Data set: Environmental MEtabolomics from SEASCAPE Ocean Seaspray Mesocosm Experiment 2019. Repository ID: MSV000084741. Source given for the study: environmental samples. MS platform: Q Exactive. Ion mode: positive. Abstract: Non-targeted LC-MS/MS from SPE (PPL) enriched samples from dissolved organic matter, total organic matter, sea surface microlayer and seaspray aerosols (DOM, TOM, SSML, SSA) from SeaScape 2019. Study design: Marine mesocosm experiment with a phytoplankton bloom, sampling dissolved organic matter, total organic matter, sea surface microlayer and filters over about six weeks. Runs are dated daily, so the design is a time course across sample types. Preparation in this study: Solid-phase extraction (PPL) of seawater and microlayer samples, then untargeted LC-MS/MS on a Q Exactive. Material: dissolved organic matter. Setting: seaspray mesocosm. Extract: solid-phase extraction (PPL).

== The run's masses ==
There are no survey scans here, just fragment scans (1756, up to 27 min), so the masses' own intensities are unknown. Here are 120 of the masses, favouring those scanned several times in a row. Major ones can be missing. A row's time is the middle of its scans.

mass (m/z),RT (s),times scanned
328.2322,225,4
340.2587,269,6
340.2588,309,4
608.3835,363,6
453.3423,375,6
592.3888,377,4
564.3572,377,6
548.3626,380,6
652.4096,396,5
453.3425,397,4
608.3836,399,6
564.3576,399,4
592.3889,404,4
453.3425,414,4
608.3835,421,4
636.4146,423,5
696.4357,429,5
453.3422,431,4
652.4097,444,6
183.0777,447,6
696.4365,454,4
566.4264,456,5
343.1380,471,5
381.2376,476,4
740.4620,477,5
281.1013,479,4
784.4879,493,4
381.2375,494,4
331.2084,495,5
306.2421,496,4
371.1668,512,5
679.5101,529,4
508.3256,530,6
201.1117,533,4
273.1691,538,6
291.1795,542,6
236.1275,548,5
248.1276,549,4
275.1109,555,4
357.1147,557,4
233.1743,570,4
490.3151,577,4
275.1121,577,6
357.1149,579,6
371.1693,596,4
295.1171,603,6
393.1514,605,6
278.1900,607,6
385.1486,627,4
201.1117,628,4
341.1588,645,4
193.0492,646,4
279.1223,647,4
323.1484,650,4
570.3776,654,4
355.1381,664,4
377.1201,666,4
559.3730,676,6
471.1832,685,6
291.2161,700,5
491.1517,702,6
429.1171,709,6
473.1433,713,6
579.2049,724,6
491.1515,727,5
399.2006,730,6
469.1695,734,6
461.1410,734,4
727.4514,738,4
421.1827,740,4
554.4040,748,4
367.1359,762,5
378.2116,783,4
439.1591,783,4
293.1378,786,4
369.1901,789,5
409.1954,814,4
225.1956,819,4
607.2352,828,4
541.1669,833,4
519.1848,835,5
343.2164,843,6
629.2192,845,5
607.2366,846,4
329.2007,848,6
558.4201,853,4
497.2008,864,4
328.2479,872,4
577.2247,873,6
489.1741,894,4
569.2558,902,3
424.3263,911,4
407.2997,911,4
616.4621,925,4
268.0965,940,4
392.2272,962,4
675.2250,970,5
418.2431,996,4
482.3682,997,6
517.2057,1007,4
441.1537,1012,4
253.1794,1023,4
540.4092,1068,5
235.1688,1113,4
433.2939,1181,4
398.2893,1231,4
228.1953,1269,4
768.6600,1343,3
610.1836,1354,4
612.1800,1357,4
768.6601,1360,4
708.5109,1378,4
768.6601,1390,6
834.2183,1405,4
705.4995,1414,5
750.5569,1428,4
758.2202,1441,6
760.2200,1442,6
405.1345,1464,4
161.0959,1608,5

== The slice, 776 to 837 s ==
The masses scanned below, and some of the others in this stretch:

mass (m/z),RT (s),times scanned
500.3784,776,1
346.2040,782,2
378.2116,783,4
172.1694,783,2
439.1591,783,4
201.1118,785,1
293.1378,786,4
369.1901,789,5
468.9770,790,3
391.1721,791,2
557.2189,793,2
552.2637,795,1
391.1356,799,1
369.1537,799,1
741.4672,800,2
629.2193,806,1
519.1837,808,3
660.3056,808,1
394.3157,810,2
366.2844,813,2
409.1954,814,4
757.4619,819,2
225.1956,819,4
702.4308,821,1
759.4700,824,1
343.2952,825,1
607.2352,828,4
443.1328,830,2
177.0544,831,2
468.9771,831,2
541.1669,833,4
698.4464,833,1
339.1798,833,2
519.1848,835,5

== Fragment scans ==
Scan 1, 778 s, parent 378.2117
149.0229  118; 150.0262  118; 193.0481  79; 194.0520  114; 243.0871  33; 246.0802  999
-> Composition C17H32NO8+; not identified further. This scan alone may not settle the call. Some main peaks are unassigned, so the spectrum may be mixed.

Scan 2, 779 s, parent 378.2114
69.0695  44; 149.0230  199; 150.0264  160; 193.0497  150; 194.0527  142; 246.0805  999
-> Composition C17H32NO8+; not identified further. This scan alone may not settle the call. Some main peaks are unassigned, so the spectrum may be mixed.

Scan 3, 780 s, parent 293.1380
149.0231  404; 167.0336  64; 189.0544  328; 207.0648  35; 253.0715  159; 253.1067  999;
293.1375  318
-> Ion formula probably C16H21O5+. Confidence 0.78.
Peak formulas, by exact mass: 293.1375 C16H21O5+ (precursor); 253.1067 C13H17O5+ (loss of C3H4); 189.0544 C11H9O3+; 167.0336 C8H7O4+; 149.0231 C8H5O3+

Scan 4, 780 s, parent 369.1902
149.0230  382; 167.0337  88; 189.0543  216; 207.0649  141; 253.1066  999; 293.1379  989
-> Ion C19H29O7+, likely [M+H]+ of C19H28O7; structure open. Confidence 0.83.
Peak formulas, by exact mass: 293.1379 C16H21O5+ (loss of C3H8O2); 253.1066 C13H17O5+; 207.0649 C11H11O4+; 189.0543 C11H9O3+; 167.0337 C8H7O4+; 149.0230 C8H5O3+

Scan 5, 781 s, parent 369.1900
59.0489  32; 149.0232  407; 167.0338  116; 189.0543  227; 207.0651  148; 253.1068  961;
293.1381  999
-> Ion C19H29O7+, likely [M+H]+ of C19H28O7; structure open. Confidence 0.84.
Peak formulas, by exact mass: 293.1381 C16H21O5+ (loss of C3H8O2); 253.1068 C13H17O5+; 207.0651 C11H11O4+; 189.0543 C11H9O3+; 167.0338 C8H7O4+; 149.0232 C8H5O3+

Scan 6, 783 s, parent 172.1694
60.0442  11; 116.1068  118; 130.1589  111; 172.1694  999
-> Likely N,N-Dibutylacetamide, CCCCN(CCCC)C(C)=O (C10H21NO, [M+H]+). Confidence 0.71.
Peak formulas, by exact mass: 172.1694 C10H22NO+ (precursor); 130.1589 C8H20N+ (loss of C2H2O); 116.1068 C6H14NO+ (loss of C4H8); 60.0442 C2H6NO+
Candidates for C10H21NO [M+H]+, with the chance of each: N,N-Dibutylacetamide, CCCCN(CCCC)C(C)=O, p=71%; none of these, p=29%

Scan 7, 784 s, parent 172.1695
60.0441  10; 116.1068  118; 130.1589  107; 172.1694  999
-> Likely N,N-Dibutylacetamide, CCCCN(CCCC)C(C)=O (C10H21NO, [M+H]+). Confidence 0.71.
Peak formulas, by exact mass: 172.1694 C10H22NO+ (precursor); 130.1589 C8H20N+ (loss of C2H2O); 116.1068 C6H14NO+ (loss of C4H8); 60.0441 C2H6NO+
Candidates for C10H21NO [M+H]+, with the chance of each: N,N-Dibutylacetamide, CCCCN(CCCC)C(C)=O, p=71%; none of these, p=29%

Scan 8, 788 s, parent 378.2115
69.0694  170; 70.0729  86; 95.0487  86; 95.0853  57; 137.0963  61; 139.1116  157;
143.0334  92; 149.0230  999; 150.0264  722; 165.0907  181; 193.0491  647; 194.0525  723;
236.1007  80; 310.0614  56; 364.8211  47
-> Small ions: 165.0907 C10H13O2+, 143.0334 C6H7O4+, 139.1116 C9H15O+, 95.0853 C7H11+, 95.0487 C6H7O+, 69.0694 C5H9+.

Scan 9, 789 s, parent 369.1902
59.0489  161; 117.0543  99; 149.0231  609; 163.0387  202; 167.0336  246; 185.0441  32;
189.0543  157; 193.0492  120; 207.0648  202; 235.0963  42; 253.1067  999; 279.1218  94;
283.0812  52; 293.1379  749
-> Ion C19H29O7+, likely [M+H]+ of C19H28O7; structure open. Confidence 0.77.
Peak formulas, by exact mass: 293.1379 C16H21O5+ (loss of C3H8O2); 283.0812 C13H15O7+ (loss of C6H14); 279.1218 C15H19O5+ (loss of C4H10O2); 253.1067 C13H17O5+; 235.0963 C13H15O4+; 207.0648 C11H11O4+; 193.0492 C10H9O4+; 189.0543 C11H9O3+; 167.0336 C8H7O4+; 163.0387 C9H7O3+; 149.0231 C8H5O3+; 117.0543 C5H9O3+; 59.0489 C3H7O+

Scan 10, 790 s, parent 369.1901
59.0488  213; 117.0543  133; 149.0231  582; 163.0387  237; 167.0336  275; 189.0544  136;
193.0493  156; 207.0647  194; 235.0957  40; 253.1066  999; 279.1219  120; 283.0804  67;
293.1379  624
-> Ion C19H29O7+, likely [M+H]+ of C19H28O7; structure open. Confidence 0.77.
Peak formulas, by exact mass: 293.1379 C16H21O5+ (loss of C3H8O2); 283.0804 C13H15O7+ (loss of C6H14); 279.1219 C15H19O5+ (loss of C4H10O2); 253.1066 C13H17O5+; 207.0647 C11H11O4+; 193.0493 C10H9O4+; 189.0544 C11H9O3+; 167.0336 C8H7O4+; 163.0387 C9H7O3+; 149.0231 C8H5O3+; 117.0543 C5H9O3+; 59.0488 C3H7O+

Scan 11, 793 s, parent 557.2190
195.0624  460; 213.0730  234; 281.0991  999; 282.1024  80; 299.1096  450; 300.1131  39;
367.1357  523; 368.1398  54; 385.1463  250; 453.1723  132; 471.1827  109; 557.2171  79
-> Likely CC(O)CC(=O)OC(C)CC(=O)OC(C)CC(=O)OC(C)CC(=O)OC(C)CC(=O)OC(C)CC(=O)O (C24H38O13, [M+Na]+). Confidence 0.79.
Peak formulas, by exact mass: 557.2171 C24H38NaO13+ (precursor); 471.1827 C20H32NaO11+ (loss of C4H6O2); 453.1723 C20H30NaO10+; 385.1463 C16H26NaO9+; 367.1357 C16H24NaO8+; 299.1096 C12H20NaO7+; 281.0991 C12H18NaO6+; 213.0730 C8H14NaO5+; 195.0624 C8H12NaO4+
Candidates for C24H38O13 [M+Na]+, with the chance of each: CC(O)CC(=O)OC(C)CC(=O)OC(C)CC(=O)OC(C)CC(=O)OC(C)CC(=O)OC(C)CC(=O)O, p=79%; none of these, p=21%

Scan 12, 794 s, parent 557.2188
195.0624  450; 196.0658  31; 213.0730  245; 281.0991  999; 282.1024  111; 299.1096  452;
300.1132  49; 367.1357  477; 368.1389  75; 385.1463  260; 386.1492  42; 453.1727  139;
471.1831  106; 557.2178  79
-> Likely CC(O)CC(=O)OC(C)CC(=O)OC(C)CC(=O)OC(C)CC(=O)OC(C)CC(=O)OC(C)CC(=O)O (C24H38O13, [M+Na]+). Confidence 0.79. Likely class: Carboxylic acids and derivatives.
Peak formulas, by exact mass: 557.2178 C24H38NaO13+ (precursor); 471.1831 C20H32NaO11+ (loss of C4H6O2); 453.1727 C20H30NaO10+; 385.1463 C16H26NaO9+; 367.1357 C16H24NaO8+; 299.1096 C12H20NaO7+; 281.0991 C12H18NaO6+; 213.0730 C8H14NaO5+; 195.0624 C8H12NaO4+
Candidates for C24H38O13 [M+Na]+, with the chance of each: CC(O)CC(=O)OC(C)CC(=O)OC(C)CC(=O)OC(C)CC(=O)OC(C)CC(=O)OC(C)CC(=O)O, p=79%; none of these, p=21%

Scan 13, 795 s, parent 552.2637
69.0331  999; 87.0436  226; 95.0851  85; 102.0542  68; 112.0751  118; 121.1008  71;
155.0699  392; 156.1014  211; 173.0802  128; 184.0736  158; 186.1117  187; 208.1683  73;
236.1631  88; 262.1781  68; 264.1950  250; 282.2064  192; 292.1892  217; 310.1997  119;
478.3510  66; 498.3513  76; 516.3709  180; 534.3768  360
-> Comes out with scan 11, and together they fit one molecule, C24H38O13, as [M+Na]+ there and [M+NH4]+ here. The ion is then C24H42NO13+.
Peak formulas, by exact mass: 310.1997 C17H28NO4+; 292.1892 C17H26NO3+; 282.2064 C16H28NO3+; 264.1950 C16H26NO2+; 236.1631 C14H22NO2+; 208.1683 C13H22NO+; 186.1117 C9H16NO3+; 173.0802 C8H13O4+; 156.1014 C8H14NO2+; 155.0699 C8H11O3+; 121.1008 C9H13+; 95.0851 C7H11+; 87.0436 C4H7O2+; 69.0331 C4H5O+

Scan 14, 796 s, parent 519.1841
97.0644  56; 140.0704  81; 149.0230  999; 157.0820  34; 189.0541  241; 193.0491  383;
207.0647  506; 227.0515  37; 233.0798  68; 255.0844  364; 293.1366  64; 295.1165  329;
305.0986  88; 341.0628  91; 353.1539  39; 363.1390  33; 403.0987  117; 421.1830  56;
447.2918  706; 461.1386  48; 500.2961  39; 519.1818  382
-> Small ions: 140.0704 C7H10NO2+, 97.0644 C6H9O+.

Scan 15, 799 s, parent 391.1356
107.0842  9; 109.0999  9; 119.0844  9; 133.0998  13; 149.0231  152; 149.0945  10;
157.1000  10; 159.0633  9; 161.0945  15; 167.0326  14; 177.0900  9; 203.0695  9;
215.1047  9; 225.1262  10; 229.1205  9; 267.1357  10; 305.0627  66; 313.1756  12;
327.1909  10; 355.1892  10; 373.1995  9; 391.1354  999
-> Ion formula probably C18H24NaO8+. Confidence 0.90.
Peak formulas, by exact mass: 391.1354 C18H24NaO8+ (precursor); 305.0627 C13H14NaO7+ (loss of C5H10O); 267.1357 C16H20NaO2+; 225.1262 C16H17O+; 215.1047 C12H16NaO2+; 203.0695 C12H11O3+; 177.0900 C11H13O2+; 167.0326 C8H7O4+; 159.0633 C5H12NaO4+; 157.1000 C12H13+; 149.0231 C8H5O3+; 133.0998 C10H13+; 119.0844 C9H11+

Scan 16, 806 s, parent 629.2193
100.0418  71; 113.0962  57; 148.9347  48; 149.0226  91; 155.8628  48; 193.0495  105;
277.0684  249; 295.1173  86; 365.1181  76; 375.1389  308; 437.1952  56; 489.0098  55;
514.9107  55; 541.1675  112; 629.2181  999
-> Ion C30H38NaO13+, likely [M+Na]+ of C30H38O13; structure open. Confidence 0.95.
Peak formulas, by exact mass: 629.2181 C30H38NaO13+ (precursor); 437.1952 C26H29O6+; 295.1173 C15H19O6+; 277.0684 C12H14NaO6+; 193.0495 C10H9O4+; 149.0226 C8H5O3+; 113.0962 C7H13O+

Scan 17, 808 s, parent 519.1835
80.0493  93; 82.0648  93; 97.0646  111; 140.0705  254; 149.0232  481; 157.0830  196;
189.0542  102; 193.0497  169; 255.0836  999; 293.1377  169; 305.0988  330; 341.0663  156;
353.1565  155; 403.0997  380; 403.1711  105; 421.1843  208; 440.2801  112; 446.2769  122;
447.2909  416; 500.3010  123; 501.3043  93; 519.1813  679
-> Ion C24H32NaO11+, likely [M+Na]+ of C24H32O11; structure open. This scan alone may not settle the call. Confidence 0.81.
Peak formulas, by exact mass: 519.1813 C24H32NaO11+ (precursor); 421.1843 C22H29O8+ (loss of C2H3NaO3); 403.1711 C20H28NaO7+; 403.0997 C18H20NaO9+; 353.1565 C16H26NaO7+; 305.0988 C14H18NaO6+; 293.1377 C16H21O5+; 255.0836 C10H16NaO6+; 193.0497 C10H9O4+; 189.0542 C11H9O3+; 157.0830 C6H14NaO3+; 149.0232 C8H5O3+; 97.0646 C6H9O+

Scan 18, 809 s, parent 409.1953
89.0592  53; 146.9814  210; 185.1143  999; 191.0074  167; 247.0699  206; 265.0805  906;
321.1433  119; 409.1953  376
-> [M+Na]+ of C16H35O8P; best candidate, uncertain: bis[2-(2-butoxyethoxy)ethyl] hydrogen phosphate, CCCCOCCOCCOP(=O)(O)OCCOCCOCCCC. Confidence 0.69.
Peak formulas, by exact mass: 409.1953 C16H35NaO8P+ (precursor); 321.1433 C12H27NaO6P+ (loss of C4H8O2); 265.0805 C8H19NaO6P+; 247.0699 C8H17NaO5P+; 191.0074 C4H9NaO5P+; 185.1143 C8H18NaO3+; 146.9814 C2H5NaO4P+; 89.0592 C4H9O2+
Candidates for C16H35O8P [M+Na]+, with the chance of each: bis[2-(2-butoxyethoxy)ethyl] hydrogen phosphate, CCCCOCCOCCOP(=O)(O)OCCOCCOCCCC, p=69%; none of these, p=31%

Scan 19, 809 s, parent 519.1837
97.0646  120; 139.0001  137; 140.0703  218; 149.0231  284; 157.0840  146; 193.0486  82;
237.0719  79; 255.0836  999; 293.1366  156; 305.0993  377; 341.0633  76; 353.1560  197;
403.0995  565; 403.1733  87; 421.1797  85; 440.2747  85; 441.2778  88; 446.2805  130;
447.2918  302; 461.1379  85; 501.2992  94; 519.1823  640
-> Ion C24H32NaO11+, likely [M+Na]+ of C24H32O11; structure open. This scan alone may not settle the call. Confidence 0.75.
Peak formulas, by exact mass: 519.1823 C24H32NaO11+ (precursor); 403.1733 C22H27O7+; 403.0995 C18H20NaO9+; 353.1560 C16H26NaO7+; 341.0633 C16H14NaO7+; 305.0993 C14H18NaO6+; 293.1366 C16H21O5+; 255.0836 C10H16NaO6+; 237.0719 C10H14NaO5+; 193.0486 C10H9O4+; 157.0840 C6H14NaO3+; 149.0231 C8H5O3+; 139.0001 C4H4NaO4+; 97.0646 C6H9O+

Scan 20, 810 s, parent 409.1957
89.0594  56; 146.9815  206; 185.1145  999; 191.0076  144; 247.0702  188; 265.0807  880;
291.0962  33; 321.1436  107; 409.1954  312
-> [M+Na]+ of C16H35O8P; best candidate, uncertain: bis[2-(2-butoxyethoxy)ethyl] hydrogen phosphate, CCCCOCCOCCOP(=O)(O)OCCOCCOCCCC. Confidence 0.69. Likely class: Organic phosphoric acids and derivatives.
Peak formulas, by exact mass: 409.1954 C16H35NaO8P+ (precursor); 321.1436 C12H27NaO6P+ (loss of C4H8O2); 265.0807 C8H19NaO6P+; 247.0702 C8H17NaO5P+; 191.0076 C4H9NaO5P+; 185.1145 C8H18NaO3+; 146.9815 C2H5NaO4P+; 89.0594 C4H9O2+
Candidates for C16H35O8P [M+Na]+, with the chance of each: bis[2-(2-butoxyethoxy)ethyl] hydrogen phosphate, CCCCOCCOCCOP(=O)(O)OCCOCCOCCCC, p=69%; none of these, p=31%

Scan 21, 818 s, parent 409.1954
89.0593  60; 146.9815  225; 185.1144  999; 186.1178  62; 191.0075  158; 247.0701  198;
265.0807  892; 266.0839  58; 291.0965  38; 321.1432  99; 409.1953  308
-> [M+Na]+ of C16H35O8P; best candidate, uncertain: bis[2-(2-butoxyethoxy)ethyl] hydrogen phosphate, CCCCOCCOCCOP(=O)(O)OCCOCCOCCCC. Confidence 0.69. Likely class: Organic phosphoric acids and derivatives.
Peak formulas, by exact mass: 409.1953 C16H35NaO8P+ (precursor); 321.1432 C12H27NaO6P+ (loss of C4H8O2); 265.0807 C8H19NaO6P+; 247.0701 C8H17NaO5P+; 191.0075 C4H9NaO5P+; 185.1144 C8H18NaO3+; 146.9815 C2H5NaO4P+; 89.0593 C4H9O2+
Candidates for C16H35O8P [M+Na]+, with the chance of each: bis[2-(2-butoxyethoxy)ethyl] hydrogen phosphate, CCCCOCCOCCOP(=O)(O)OCCOCCOCCCC, p=69%; none of these, p=31%

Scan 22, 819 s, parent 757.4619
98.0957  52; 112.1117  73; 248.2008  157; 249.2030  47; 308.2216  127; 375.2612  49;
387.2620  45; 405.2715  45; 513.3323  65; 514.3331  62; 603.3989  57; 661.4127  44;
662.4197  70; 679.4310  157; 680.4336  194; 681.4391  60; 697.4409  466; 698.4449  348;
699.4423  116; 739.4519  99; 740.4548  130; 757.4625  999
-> Ion formula probably C42H65N2O10+. This scan alone may not settle the call. Confidence 0.86.
Peak formulas, by exact mass: 757.4625 C42H65N2O10+ (precursor); 739.4519 C42H63N2O9+ (loss of H2O); 697.4409 C40H61N2O8+ (loss of C2H4O2); 680.4336 C37H62NO10+ (loss of C5H3N); 679.4310 C40H59N2O7+ (loss of C2H6O3); 603.3989 C34H55N2O7+; 513.3323 C30H45N2O5+; 387.2620 C23H35N2O3+; 308.2216 C18H30NO3+; 248.2008 C16H26NO+; 112.1117 C7H14N+; 98.0957 C6H12N+

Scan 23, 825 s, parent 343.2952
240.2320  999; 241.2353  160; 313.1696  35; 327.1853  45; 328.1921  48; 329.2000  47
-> Composition C19H39N2O3+; not identified further. Confidence 1.00. Likely class: Carboxylic acids and derivatives.
Peak formulas, by exact mass: 240.2320 C15H30NO+

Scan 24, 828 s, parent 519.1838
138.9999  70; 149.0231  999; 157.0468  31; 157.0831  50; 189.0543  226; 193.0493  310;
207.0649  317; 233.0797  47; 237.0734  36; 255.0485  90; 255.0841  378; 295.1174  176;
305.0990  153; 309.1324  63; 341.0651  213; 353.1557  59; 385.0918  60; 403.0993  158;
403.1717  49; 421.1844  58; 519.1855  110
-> Ion formula probably C26H31O11+. Confidence 0.57.
Peak formulas, by exact mass: 519.1855 C26H31O11+ (precursor); 421.1844 C22H29O8+ (loss of C4H2O3); 385.0918 C20H17O8+; 341.0651 C18H13O7+; 309.1324 C16H21O6+; 295.1174 C15H19O6+; 255.0485 C11H11O7+; 233.0797 C13H13O4+; 207.0649 C11H11O4+; 193.0493 C10H9O4+; 189.0543 C11H9O3+; 149.0231 C8H5O3+

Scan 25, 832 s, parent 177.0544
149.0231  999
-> [M+H-H2O]+ of C10H10O4; best candidate, uncertain: Monoethyl phthalate, CCOC(=O)c1ccccc1C(=O)O. Confidence 0.63.
Peak formulas, by exact mass: 149.0231 C8H5O3+ (loss of C2H4)
Candidates for C10H10O4 [M+H-H2O]+, with the chance of each: Monoethyl phthalate, CCOC(=O)c1ccccc1C(=O)O, p=63%; none of these, p=37%

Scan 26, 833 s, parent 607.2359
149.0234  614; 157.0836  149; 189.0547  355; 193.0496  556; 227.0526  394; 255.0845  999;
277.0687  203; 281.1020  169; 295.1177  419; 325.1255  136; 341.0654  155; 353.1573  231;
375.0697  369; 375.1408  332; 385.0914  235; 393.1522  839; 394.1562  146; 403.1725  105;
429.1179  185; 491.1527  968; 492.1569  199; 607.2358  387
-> Ion C28H40NaO13+, likely [M+Na]+ of C28H40O13; structure open. Confidence 0.80.
Peak formulas, by exact mass: 607.2358 C28H40NaO13+ (precursor); 403.1725 C20H28NaO7+; 393.1522 C20H25O8+; 375.1408 C18H24NaO7+; 325.1255 C14H22NaO7+; 295.1177 C15H19O6+; 281.1020 C14H17O6+; 227.0526 C8H12NaO6+; 193.0496 C10H9O4+; 189.0547 C11H9O3+; 157.0836 C6H14NaO3+; 149.0234 C8H5O3+

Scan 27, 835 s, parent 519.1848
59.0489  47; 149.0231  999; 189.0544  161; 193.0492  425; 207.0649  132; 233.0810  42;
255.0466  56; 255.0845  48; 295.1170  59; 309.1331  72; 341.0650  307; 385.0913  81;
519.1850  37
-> Ion formula probably C26H31O11+. Confidence 0.57.
Peak formulas, by exact mass: 519.1850 C26H31O11+ (precursor); 385.0913 C20H17O8+; 341.0650 C18H13O7+; 309.1331 C16H21O6+; 295.1170 C15H19O6+; 233.0810 C13H13O4+; 207.0649 C11H11O4+; 193.0492 C10H9O4+; 189.0544 C11H9O3+; 149.0231 C8H5O3+; 59.0489 C3H7O+

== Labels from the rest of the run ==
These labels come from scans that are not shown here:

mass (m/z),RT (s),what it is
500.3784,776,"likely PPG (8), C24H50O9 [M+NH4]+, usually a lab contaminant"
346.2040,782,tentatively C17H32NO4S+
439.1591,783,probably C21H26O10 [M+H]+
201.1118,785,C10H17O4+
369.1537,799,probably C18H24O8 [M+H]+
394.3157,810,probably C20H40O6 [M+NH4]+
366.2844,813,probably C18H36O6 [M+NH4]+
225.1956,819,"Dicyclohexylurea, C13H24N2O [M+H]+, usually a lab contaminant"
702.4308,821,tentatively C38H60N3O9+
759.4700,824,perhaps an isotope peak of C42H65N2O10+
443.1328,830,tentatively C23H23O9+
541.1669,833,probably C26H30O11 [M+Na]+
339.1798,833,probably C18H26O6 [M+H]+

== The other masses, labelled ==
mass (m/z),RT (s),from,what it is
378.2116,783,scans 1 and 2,probably C17H32NO8+ (the spectrum may be mixed)
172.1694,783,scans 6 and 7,"likely N,N-Dibutylacetamide, C10H21NO [M+H]+, usually a lab contaminant"
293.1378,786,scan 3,tentatively C16H21O5+
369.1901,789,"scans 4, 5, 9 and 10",probably C19H28O7 [M+H]+
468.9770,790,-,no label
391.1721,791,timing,probably [M+Na]+ of the molecule that gives 369.1901 (C19H28O7)
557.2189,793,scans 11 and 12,"likely CC(O)CC(=O)OC(C)CC(=O)OC(C)CC(=O)OC(C)CC(=O)OC(C)CC(=O)OC(C)CC(=O)O, C24H38O13 [M+Na]+, usually a lab contaminant"
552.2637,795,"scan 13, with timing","probably [M+NH4]+ of the molecule that gives 557.2189 (C24H38O13), usually a lab contaminant"
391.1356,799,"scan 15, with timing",probably [M+Na]+ of the molecule that gives 369.1537 (C18H24O8)
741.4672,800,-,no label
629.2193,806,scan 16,probably C30H38O13 [M+Na]+
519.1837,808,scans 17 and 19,probably C24H32O11 [M+Na]+
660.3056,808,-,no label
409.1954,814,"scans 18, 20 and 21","tentatively bis[2-(2-butoxyethoxy)ethyl] hydrogen phosphate, C16H35O8P [M+Na]+, usually a lab contaminant"
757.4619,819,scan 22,tentatively C42H65N2O10+
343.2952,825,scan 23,C19H39N2O3+
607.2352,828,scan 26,probably C28H40O13 [M+Na]+
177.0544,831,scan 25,"tentatively Monoethyl phthalate, C10H10O4 [M+H-H2O]+, usually a lab contaminant"
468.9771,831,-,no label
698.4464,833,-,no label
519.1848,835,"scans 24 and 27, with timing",probably [M+H]+ of the molecule that gives 541.1669 (C26H30O11)

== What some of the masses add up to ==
- At 789 s, 2 masses probably come from one molecule, C19H28O7: 369.1901 [M+H]+ and 391.1721 [M+Na]+.
- At 793 s, 2 masses probably come from one molecule, likely CC(O)CC(=O)OC(C)CC(=O)OC(C)CC(=O)OC(C)CC(=O)OC(C)CC(=O)OC(C)CC(=O)O (C24H38O13), usually a lab contaminant: 557.2189 [M+Na]+ and 552.2637 [M+NH4]+.
- At 799 s, 2 masses probably come from one molecule, C18H24O8: 369.1537 [M+H]+ and 391.1356 [M+Na]+.
- At 833 s, 2 masses probably come from one molecule, C26H30O11: 541.1669 [M+Na]+ and 519.1848 [M+H]+.